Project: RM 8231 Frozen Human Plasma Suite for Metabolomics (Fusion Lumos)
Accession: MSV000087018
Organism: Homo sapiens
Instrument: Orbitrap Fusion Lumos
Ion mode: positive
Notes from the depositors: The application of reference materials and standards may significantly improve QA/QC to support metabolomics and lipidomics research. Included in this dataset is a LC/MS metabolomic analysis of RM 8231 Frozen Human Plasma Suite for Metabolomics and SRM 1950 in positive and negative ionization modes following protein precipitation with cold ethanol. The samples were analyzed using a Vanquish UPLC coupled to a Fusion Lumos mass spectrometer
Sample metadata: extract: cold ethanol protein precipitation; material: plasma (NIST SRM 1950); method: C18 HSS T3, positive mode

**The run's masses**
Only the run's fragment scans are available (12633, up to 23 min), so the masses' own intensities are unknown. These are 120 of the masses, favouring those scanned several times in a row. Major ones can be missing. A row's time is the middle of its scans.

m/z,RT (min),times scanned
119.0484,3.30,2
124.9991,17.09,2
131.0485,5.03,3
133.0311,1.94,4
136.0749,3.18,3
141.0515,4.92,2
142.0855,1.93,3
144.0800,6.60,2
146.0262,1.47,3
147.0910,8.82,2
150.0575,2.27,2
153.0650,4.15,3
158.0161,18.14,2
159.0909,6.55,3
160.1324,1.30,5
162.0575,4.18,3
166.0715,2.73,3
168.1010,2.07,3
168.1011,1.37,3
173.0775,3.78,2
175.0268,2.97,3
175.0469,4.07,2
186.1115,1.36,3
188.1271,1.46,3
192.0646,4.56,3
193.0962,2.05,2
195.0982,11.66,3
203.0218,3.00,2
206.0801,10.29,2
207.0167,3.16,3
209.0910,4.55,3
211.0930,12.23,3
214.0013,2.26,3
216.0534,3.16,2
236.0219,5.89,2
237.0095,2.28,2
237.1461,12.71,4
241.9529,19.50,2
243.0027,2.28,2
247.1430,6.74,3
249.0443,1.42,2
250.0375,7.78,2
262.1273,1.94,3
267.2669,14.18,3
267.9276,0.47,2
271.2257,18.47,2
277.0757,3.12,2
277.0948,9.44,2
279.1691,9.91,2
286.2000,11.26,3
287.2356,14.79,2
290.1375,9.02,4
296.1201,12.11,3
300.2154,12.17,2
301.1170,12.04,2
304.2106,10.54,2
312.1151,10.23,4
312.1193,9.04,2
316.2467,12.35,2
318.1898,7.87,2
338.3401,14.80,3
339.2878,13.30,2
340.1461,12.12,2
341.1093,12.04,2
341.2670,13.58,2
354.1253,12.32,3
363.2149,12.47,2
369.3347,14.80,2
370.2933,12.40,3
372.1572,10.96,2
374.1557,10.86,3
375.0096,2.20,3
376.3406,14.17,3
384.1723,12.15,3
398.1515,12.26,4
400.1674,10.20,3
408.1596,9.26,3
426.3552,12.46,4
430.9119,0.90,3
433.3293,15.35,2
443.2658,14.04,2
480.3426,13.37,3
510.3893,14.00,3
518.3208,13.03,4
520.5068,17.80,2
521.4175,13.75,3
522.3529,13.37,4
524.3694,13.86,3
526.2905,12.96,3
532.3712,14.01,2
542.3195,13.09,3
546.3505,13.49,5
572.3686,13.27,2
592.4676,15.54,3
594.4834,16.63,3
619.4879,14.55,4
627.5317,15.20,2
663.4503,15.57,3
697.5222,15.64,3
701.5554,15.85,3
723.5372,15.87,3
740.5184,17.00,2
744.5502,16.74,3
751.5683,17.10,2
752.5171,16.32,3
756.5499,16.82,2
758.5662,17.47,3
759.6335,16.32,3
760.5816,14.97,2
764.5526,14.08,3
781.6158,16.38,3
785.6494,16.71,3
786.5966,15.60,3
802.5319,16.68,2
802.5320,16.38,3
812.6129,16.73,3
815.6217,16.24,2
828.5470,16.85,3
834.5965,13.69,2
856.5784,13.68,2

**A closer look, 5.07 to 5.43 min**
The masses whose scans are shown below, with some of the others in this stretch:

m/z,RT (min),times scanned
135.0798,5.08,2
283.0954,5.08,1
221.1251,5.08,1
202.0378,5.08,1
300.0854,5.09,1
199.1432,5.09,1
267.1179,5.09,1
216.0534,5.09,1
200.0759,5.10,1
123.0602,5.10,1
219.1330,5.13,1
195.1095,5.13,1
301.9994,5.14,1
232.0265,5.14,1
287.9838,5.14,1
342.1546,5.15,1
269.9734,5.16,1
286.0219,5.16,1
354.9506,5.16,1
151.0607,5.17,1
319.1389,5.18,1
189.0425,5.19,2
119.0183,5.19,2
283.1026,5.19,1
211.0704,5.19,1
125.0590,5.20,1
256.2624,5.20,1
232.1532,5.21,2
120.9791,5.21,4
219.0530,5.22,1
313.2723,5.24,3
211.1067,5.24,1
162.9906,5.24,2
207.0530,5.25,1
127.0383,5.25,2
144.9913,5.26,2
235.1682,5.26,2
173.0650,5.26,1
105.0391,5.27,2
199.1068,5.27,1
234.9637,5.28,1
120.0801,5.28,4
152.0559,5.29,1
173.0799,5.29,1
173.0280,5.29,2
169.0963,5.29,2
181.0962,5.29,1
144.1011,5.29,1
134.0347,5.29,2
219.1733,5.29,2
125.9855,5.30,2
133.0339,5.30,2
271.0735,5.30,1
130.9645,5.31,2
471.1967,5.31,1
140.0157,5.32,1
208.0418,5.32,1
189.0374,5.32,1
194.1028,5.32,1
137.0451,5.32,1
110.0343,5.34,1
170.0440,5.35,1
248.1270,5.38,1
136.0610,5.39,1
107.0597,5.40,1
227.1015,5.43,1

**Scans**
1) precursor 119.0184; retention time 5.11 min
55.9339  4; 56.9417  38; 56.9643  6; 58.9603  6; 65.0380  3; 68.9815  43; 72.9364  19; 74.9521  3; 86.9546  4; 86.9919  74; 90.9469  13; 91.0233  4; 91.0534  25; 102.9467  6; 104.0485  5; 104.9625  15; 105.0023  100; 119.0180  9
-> Reads as magnesium adduct ion (MgC2H7O4+).

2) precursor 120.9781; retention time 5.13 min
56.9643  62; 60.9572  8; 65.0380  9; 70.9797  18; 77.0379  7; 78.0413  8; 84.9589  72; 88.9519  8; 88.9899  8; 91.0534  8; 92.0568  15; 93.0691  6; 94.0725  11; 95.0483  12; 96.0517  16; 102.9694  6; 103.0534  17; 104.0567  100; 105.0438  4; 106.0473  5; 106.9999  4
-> Formula: undetermined. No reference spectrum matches.

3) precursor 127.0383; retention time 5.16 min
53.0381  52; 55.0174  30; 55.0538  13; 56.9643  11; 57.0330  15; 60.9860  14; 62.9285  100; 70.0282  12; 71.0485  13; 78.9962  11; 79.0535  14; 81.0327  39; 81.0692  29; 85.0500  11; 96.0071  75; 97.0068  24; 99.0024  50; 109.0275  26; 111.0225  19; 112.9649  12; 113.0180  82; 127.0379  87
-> Tentative composition C6H7O3+. Much of the strong signal is not assigned to this ion.

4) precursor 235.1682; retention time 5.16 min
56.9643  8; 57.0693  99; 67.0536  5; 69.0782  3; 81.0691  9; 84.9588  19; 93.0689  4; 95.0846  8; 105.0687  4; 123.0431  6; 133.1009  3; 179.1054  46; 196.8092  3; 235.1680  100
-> Tentatively 3,5-Ditert-butyl-4-hydroxybenzaldehyde, CC(C)(C)c1cc(C=O)cc(C(C)(C)C)c1O or a related isomer (C15H22O2, [M+H]+).
Peak assignments: m/z 57.0693 C4H9+ (loss of C11H14O2); m/z 67.0536 C5H7+ (loss of C10H16O2); m/z 81.0691 C6H9+ (loss of C9H14O2); m/z 93.0689 C7H9+ (loss of C8H14O2); m/z 95.0846 C7H11+ (loss of C8H12O2); m/z 105.0687 C8H9+ (loss of C7H14O2); m/z 123.0431 C7H7O2+ (loss of C8H16); m/z 179.1054 C11H15O2+ (loss of C4H8); m/z 235.1680 C15H23O2+ precursor
Ranked candidates for C15H22O2 [M+H]+: 3,5-Ditert-butyl-4-hydroxybenzaldehyde, CC(C)(C)c1cc(C=O)cc(C(C)(C)C)c1O 0.36; 3,5-Di-tert-butylsalicylaldehyde, CC(C)(C)c1cc(C=O)c(O)c(C(C)(C)C)c1 0.12; not listed 0.52

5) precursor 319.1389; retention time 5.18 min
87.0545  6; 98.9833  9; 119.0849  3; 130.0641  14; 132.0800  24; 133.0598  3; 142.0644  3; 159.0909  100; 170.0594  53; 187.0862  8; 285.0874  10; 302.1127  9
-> Likely Trp-Asn, NC(=O)CC(NC(=O)C(N)Cc1c[nH]c2ccccc12)C(=O)O or a close isomer (C15H18N4O4, [M+H]+). Class: Carboxylic acids and derivatives.
Peak assignments: m/z 87.0545 C3H7N2O+; m/z 130.0641 C9H8N+ (loss of C6H11N3O4); m/z 132.0800 C9H10N+ (loss of C6H9N3O4); m/z 159.0909 C10H11N2+ (loss of C5H8N2O4); m/z 170.0594 C11H8NO+ (loss of C4H11N3O3)

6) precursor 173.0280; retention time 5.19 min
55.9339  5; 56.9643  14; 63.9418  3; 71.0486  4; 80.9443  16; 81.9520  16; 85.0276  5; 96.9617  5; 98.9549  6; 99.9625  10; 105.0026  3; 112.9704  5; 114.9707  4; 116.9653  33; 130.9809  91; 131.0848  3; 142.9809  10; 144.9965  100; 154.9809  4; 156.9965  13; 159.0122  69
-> Likely inorganic or metal-containing ion.

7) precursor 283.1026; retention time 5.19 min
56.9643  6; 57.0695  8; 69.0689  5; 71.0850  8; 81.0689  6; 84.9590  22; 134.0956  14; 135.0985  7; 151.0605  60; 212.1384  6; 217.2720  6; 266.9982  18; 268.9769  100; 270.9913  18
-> Precursor loses C5H8O4 to 151.0605. Fragments with one fitting formula: 151.0605 C6H7N4O+, 134.0956 C9H12N+, 81.0689 C6H9+, 71.0850 C5H11+, 69.0689 C5H9+, 57.0695 C4H9+. Formula: undetermined. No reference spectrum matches.

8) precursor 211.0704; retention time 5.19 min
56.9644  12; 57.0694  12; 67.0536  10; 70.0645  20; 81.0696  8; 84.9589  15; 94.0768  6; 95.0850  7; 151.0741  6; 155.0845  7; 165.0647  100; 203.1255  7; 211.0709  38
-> Tentative composition C9H11N2O4+. Class: Carboxylic acids and derivatives.
Peak assignments: m/z 67.0536 C5H7+ (loss of C4H4N2O4); m/z 70.0645 C4H8N+ (loss of C5H3NO4); m/z 81.0696 C6H9+ (loss of C3H2N2O4); m/z 95.0850 C7H11+ (loss of C2N2O4); m/z 165.0647 C8H9N2O2+ (loss of CH2O2); m/z 211.0709 C9H11N2O4+ precursor

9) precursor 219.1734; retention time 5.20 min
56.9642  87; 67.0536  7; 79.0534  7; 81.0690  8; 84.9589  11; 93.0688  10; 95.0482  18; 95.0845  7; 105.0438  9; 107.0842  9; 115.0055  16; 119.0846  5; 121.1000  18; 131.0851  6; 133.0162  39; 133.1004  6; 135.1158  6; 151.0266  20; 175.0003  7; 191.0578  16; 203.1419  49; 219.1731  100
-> Ion formula C15H23O+; adduct and structure open.

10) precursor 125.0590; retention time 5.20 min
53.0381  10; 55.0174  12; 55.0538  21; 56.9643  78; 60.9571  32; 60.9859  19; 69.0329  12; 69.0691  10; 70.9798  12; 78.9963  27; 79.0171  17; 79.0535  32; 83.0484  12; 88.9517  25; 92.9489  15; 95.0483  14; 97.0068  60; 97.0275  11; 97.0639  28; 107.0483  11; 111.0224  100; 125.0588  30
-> C7H9O2+; most likely C7H8O2 as [M+H]+. No structure assigned. Much of the strong signal is not assigned to this ion.

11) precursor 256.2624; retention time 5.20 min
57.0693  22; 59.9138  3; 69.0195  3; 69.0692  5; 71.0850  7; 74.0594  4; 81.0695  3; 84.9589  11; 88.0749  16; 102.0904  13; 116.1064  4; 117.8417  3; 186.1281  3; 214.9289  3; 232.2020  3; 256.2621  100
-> Likely Palmitamide, CCCCCCCCCCCCCCCC(N)=O or a close isomer (C16H33NO, [M+H]+). Class: Fatty Acyls.
Peak assignments: m/z 57.0693 C4H9+ (loss of C12H25NO); m/z 69.0692 C5H9+ (loss of C11H25NO); m/z 71.0850 C5H11+ (loss of C11H23NO); m/z 74.0594 C3H8NO+ (loss of C13H26); m/z 81.0695 C6H9+; m/z 88.0749 C4H10NO+ (loss of C12H24); m/z 102.0904 C5H12NO+ (loss of C11H22); m/z 116.1064 C6H14NO+ (loss of C10H20); m/z 256.2621 C16H34NO+ precursor
Ranked candidates for C16H33NO [M+H]+: Palmitamide, CCCCCCCCCCCCCCCC(N)=O 0.43; not listed 0.57

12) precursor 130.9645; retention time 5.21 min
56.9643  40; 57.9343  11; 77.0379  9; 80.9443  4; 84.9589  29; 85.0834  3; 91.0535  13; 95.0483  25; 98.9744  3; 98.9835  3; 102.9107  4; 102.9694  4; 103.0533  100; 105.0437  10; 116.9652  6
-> Reads as calcium adduct ion (CaC2H3O4+).

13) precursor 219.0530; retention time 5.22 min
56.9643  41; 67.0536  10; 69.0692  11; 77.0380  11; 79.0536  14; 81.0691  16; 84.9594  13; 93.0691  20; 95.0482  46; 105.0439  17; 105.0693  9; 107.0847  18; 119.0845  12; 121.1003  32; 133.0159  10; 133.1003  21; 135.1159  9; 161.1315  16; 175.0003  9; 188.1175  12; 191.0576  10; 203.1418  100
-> Fragments with one fitting formula: 105.0439 C6H5N2+, 95.0482 C6H7O+, 81.0691 C6H9+, 79.0536 C6H7+, 77.0380 C6H5+, 69.0692 C5H9+, 67.0536 C5H7+. Formula: undetermined. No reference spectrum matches.

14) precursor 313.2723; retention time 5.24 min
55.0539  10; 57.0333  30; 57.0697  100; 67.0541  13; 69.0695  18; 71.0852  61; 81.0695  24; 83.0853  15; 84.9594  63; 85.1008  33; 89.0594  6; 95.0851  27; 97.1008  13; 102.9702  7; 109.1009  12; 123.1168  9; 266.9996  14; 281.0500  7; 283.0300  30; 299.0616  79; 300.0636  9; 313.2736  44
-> A weak lead: MG 16:0, C19H38O4, [M+H-H2O]+.
Peak assignments: m/z 55.0539 C4H7+; m/z 57.0333 C3H5O+; m/z 57.0697 C4H9+; m/z 67.0541 C5H7+; m/z 69.0695 C5H9+; m/z 71.0852 C5H11+; m/z 81.0695 C6H9+; m/z 83.0853 C6H11+; m/z 85.1008 C6H13+; m/z 95.0851 C7H11+; m/z 97.1008 C7H13+; m/z 109.1009 C8H13+; m/z 123.1168 C9H15+ (loss of C10H22O3); m/z 313.2736 C19H37O3+ precursor

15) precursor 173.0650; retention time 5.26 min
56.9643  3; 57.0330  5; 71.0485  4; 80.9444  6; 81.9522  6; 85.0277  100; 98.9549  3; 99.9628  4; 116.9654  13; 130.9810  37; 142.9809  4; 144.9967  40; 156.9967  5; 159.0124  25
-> Formula: undetermined. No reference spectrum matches.

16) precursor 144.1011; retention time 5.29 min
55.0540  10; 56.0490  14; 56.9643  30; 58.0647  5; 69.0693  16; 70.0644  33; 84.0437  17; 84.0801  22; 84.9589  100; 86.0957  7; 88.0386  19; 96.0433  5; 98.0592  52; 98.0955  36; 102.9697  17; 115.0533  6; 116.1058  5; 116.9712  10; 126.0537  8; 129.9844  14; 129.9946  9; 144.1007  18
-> Ion formula C7H14NO2+; adduct and structure open.
Peak assignments: m/z 55.0540 C4H7+ (loss of C3H7NO2); m/z 56.0490 C3H6N+ (loss of C4H8O2); m/z 58.0647 C3H8N+ (loss of C4H6O2); m/z 69.0693 C5H9+ (loss of C2H5NO2); m/z 70.0644 C4H8N+ (loss of C3H6O2); m/z 84.0437 C4H6NO+ (loss of C3H8O); m/z 84.0801 C5H10N+ (loss of C2H4O2); m/z 86.0957 C5H12N+ (loss of C2H2O2); m/z 88.0386 C3H6NO2+ (loss of C4H8); m/z 96.0433 C5H6NO+; m/z 98.0592 C5H8NO+ (loss of C2H6O); m/z 98.0955 C6H12N+ (loss of CH2O2); m/z 116.1058 C6H14NO+ (loss of CO); m/z 144.1007 C7H14NO2+ precursor

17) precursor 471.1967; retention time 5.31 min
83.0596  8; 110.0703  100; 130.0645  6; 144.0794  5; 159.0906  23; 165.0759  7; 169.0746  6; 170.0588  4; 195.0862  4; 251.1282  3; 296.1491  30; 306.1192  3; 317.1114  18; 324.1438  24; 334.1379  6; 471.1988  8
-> Likely NC(Cc1cnc[nH]1)C(=O)NC(Cc1c[nH]c2ccccc12)C(=O)NC(CCC(=O)O)C(=O)O or a close isomer (C22H26N6O6, [M+H]+).
Peak assignments: m/z 83.0596 C4H7N2+; m/z 110.0703 C5H8N3+; m/z 130.0645 C9H8N+; m/z 144.0794 C10H10N+; m/z 159.0906 C10H11N2+; m/z 165.0759 C7H9N4O+; m/z 169.0746 C11H9N2+; m/z 170.0588 C11H8NO+; m/z 195.0862 C8H11N4O2+; m/z 296.1491 C16H18N5O+ (loss of C6H9NO5); m/z 317.1114 C16H17N2O5+ (loss of C6H10N4O); m/z 324.1438 C17H18N5O2+ (loss of C5H9NO4); m/z 334.1379 C16H20N3O5+ (loss of C6H7N3O); m/z 471.1988 C22H27N6O6+ precursor

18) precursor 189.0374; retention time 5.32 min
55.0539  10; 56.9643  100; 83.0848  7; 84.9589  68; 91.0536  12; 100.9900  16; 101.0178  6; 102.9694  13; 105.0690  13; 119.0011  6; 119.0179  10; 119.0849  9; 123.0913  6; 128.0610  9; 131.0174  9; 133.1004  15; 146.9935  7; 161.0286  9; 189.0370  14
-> Ion formula C6H6N4NaO2+; adduct and structure open. Another ion of the same compound would help confirm this. Much of the strong signal is not assigned to this ion.

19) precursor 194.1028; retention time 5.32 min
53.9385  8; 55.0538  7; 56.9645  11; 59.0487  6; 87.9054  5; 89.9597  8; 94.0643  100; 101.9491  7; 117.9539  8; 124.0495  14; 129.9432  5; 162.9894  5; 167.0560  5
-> Tentative composition C8H12N5O+. A better scan would help confirm this.
Peak assignments: m/z 55.0538 C4H7+ (loss of C4H5N5O); m/z 59.0487 C3H7O+ (loss of C5H5N5); m/z 94.0643 C6H8N+ (loss of C2H4N4O); m/z 124.0495 C5H6N3O+ (loss of C3H6N2)

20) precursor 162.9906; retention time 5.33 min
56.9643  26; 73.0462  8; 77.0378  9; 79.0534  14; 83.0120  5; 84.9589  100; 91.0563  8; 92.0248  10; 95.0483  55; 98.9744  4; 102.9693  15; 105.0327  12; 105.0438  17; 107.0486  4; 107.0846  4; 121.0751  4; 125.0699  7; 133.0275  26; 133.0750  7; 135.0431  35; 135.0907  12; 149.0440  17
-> Reads as calcium adduct ion (CaC3H7O5+).

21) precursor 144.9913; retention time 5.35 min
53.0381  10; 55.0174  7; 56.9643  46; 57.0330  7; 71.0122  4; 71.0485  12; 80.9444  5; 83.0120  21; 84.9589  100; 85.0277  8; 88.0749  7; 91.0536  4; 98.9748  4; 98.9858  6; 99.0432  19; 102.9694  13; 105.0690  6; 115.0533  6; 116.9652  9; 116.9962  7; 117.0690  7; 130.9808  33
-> Fragments with one fitting formula: 83.0120 C4H3O2+. Formula: undetermined. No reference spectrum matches.

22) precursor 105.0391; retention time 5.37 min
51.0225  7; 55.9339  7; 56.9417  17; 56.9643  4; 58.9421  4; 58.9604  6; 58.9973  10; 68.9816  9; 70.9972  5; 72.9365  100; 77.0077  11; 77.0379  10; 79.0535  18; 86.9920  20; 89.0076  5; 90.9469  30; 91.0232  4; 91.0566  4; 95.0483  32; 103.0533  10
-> Precursor loses C2H4 to 77.0077, C2H6O to 58.9973. Formula: undetermined. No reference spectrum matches.

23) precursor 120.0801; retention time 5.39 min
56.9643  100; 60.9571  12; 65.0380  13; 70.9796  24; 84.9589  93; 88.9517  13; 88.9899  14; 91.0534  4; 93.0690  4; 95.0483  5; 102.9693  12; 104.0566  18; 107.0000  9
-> Ion formula C8H10N+; adduct and structure open. A better scan would help confirm this. Much of the strong signal is not assigned to this ion.

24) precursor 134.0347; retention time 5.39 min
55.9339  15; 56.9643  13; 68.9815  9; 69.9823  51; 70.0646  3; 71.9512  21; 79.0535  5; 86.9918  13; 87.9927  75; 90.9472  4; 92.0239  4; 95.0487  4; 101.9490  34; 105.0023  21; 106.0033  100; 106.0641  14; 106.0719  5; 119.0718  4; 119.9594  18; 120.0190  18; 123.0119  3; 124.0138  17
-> Precursor loses C2H4 to 106.0033, C2H6O to 87.9927. Fragments with one fitting formula: 79.0535 C6H7+. Formula: undetermined. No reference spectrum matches.

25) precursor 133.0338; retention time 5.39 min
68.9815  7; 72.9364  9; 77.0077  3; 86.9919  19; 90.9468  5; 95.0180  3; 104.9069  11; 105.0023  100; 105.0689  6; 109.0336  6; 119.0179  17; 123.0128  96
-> Reads as magnesium adduct ion (MgC3H9O4+).

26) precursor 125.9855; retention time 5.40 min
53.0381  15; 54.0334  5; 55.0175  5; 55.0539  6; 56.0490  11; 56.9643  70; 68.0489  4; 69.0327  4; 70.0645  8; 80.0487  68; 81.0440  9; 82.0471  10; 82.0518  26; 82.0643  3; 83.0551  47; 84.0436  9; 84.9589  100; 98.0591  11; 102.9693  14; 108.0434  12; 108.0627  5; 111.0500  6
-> Formula: undetermined. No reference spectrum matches.

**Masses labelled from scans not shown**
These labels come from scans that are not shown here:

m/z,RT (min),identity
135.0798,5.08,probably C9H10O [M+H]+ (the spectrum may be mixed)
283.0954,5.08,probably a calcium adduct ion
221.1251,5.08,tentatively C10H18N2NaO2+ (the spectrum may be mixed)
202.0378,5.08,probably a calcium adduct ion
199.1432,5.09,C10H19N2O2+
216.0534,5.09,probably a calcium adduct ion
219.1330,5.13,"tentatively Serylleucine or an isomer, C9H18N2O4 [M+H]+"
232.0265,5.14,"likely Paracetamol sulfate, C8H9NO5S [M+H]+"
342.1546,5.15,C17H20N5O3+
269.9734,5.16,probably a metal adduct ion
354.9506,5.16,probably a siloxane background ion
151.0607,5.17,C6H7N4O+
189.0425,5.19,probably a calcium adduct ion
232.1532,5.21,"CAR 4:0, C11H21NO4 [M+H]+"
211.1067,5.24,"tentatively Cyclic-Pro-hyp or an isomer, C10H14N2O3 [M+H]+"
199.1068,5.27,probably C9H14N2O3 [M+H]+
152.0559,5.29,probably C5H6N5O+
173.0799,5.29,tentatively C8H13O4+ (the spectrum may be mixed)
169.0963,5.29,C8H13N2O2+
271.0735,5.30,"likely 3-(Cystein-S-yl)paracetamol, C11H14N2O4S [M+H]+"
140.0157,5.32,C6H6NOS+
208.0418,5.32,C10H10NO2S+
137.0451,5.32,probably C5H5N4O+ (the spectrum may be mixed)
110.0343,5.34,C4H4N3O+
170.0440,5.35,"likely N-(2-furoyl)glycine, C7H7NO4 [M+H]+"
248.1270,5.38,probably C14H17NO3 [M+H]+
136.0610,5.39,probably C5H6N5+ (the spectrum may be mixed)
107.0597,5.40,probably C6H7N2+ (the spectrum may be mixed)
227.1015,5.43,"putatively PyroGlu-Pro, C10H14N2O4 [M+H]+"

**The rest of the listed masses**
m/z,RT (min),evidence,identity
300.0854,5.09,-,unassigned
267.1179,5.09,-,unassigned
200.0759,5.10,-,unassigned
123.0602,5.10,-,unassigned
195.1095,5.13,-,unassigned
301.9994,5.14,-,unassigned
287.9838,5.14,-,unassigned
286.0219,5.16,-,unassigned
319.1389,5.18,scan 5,"likely Trp-Asn or an isomer, C15H18N4O4 [M+H]+"
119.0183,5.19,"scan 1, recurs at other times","probably a magnesium adduct ion (perhaps background, or a peak's tail)"
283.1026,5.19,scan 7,unassigned
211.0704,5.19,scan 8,tentatively C9H11N2O4+
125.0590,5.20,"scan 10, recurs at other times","probably C7H8O2 [M+H]+ (the spectrum may be mixed) (perhaps background, or a peak's tail)"
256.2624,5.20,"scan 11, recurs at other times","likely Palmitamide or an isomer, C16H33NO [M+H]+, usually a lab contaminant (perhaps background, or a peak's tail)"
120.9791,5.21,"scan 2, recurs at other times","unassigned (perhaps background, or a peak's tail)"
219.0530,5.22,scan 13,unassigned
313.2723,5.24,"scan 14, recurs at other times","tentatively MG 16:0, C19H38O4 [M+H-H2O]+ (perhaps background, or a peak's tail)"
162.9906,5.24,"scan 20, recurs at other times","probably a calcium adduct ion (perhaps background, or a peak's tail)"
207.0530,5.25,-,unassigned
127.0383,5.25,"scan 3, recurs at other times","tentatively C6H7O3+ (the spectrum may be mixed) (perhaps background, or a peak's tail)"
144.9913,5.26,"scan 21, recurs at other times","unassigned (perhaps background, or a peak's tail)"
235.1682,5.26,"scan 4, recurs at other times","tentatively 3,5-Ditert-butyl-4-hydroxybenzaldehyde or an isomer, C15H22O2 [M+H]+, usually a lab contaminant (perhaps background, or a peak's tail)"
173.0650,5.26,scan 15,unassigned
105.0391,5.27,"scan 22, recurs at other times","unassigned (perhaps background, or a peak's tail)"
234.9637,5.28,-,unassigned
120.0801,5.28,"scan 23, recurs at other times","probably C8H10N+ (the spectrum may be mixed) (perhaps background, or a peak's tail)"
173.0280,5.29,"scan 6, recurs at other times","probably an inorganic or metal-containing ion (perhaps background, or a peak's tail)"
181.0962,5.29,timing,probably [M+H-H2O]+ of the molecule that gives 199.1068 (C9H14N2O3)
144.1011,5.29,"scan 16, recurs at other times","C7H14NO2+ (perhaps background, or a peak's tail)"
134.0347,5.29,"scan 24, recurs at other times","unassigned (perhaps background, or a peak's tail)"
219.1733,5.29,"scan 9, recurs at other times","probably C15H23O+ (perhaps background, or a peak's tail)"
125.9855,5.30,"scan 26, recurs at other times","unassigned (perhaps background, or a peak's tail)"
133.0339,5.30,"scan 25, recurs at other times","probably a magnesium adduct ion (perhaps background, or a peak's tail)"
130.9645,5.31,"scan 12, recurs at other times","probably a calcium adduct ion (perhaps background, or a peak's tail)"
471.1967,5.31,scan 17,"likely NC(Cc1cnc[nH]1)C(=O)NC(Cc1c[nH]c2ccccc12)C(=O)NC(CCC(=O)O)C(=O)O or an isomer, C22H26N6O6 [M+H]+"
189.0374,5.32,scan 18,probably C6H6N4NaO2+ (the spectrum may be mixed)
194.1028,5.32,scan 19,tentatively C8H12N5O+

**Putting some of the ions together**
- At 5.27 min, 2 masses probably come from one molecule, C9H14N2O3: 199.1068 [M+H]+ and 181.0962 [M+H-H2O]+.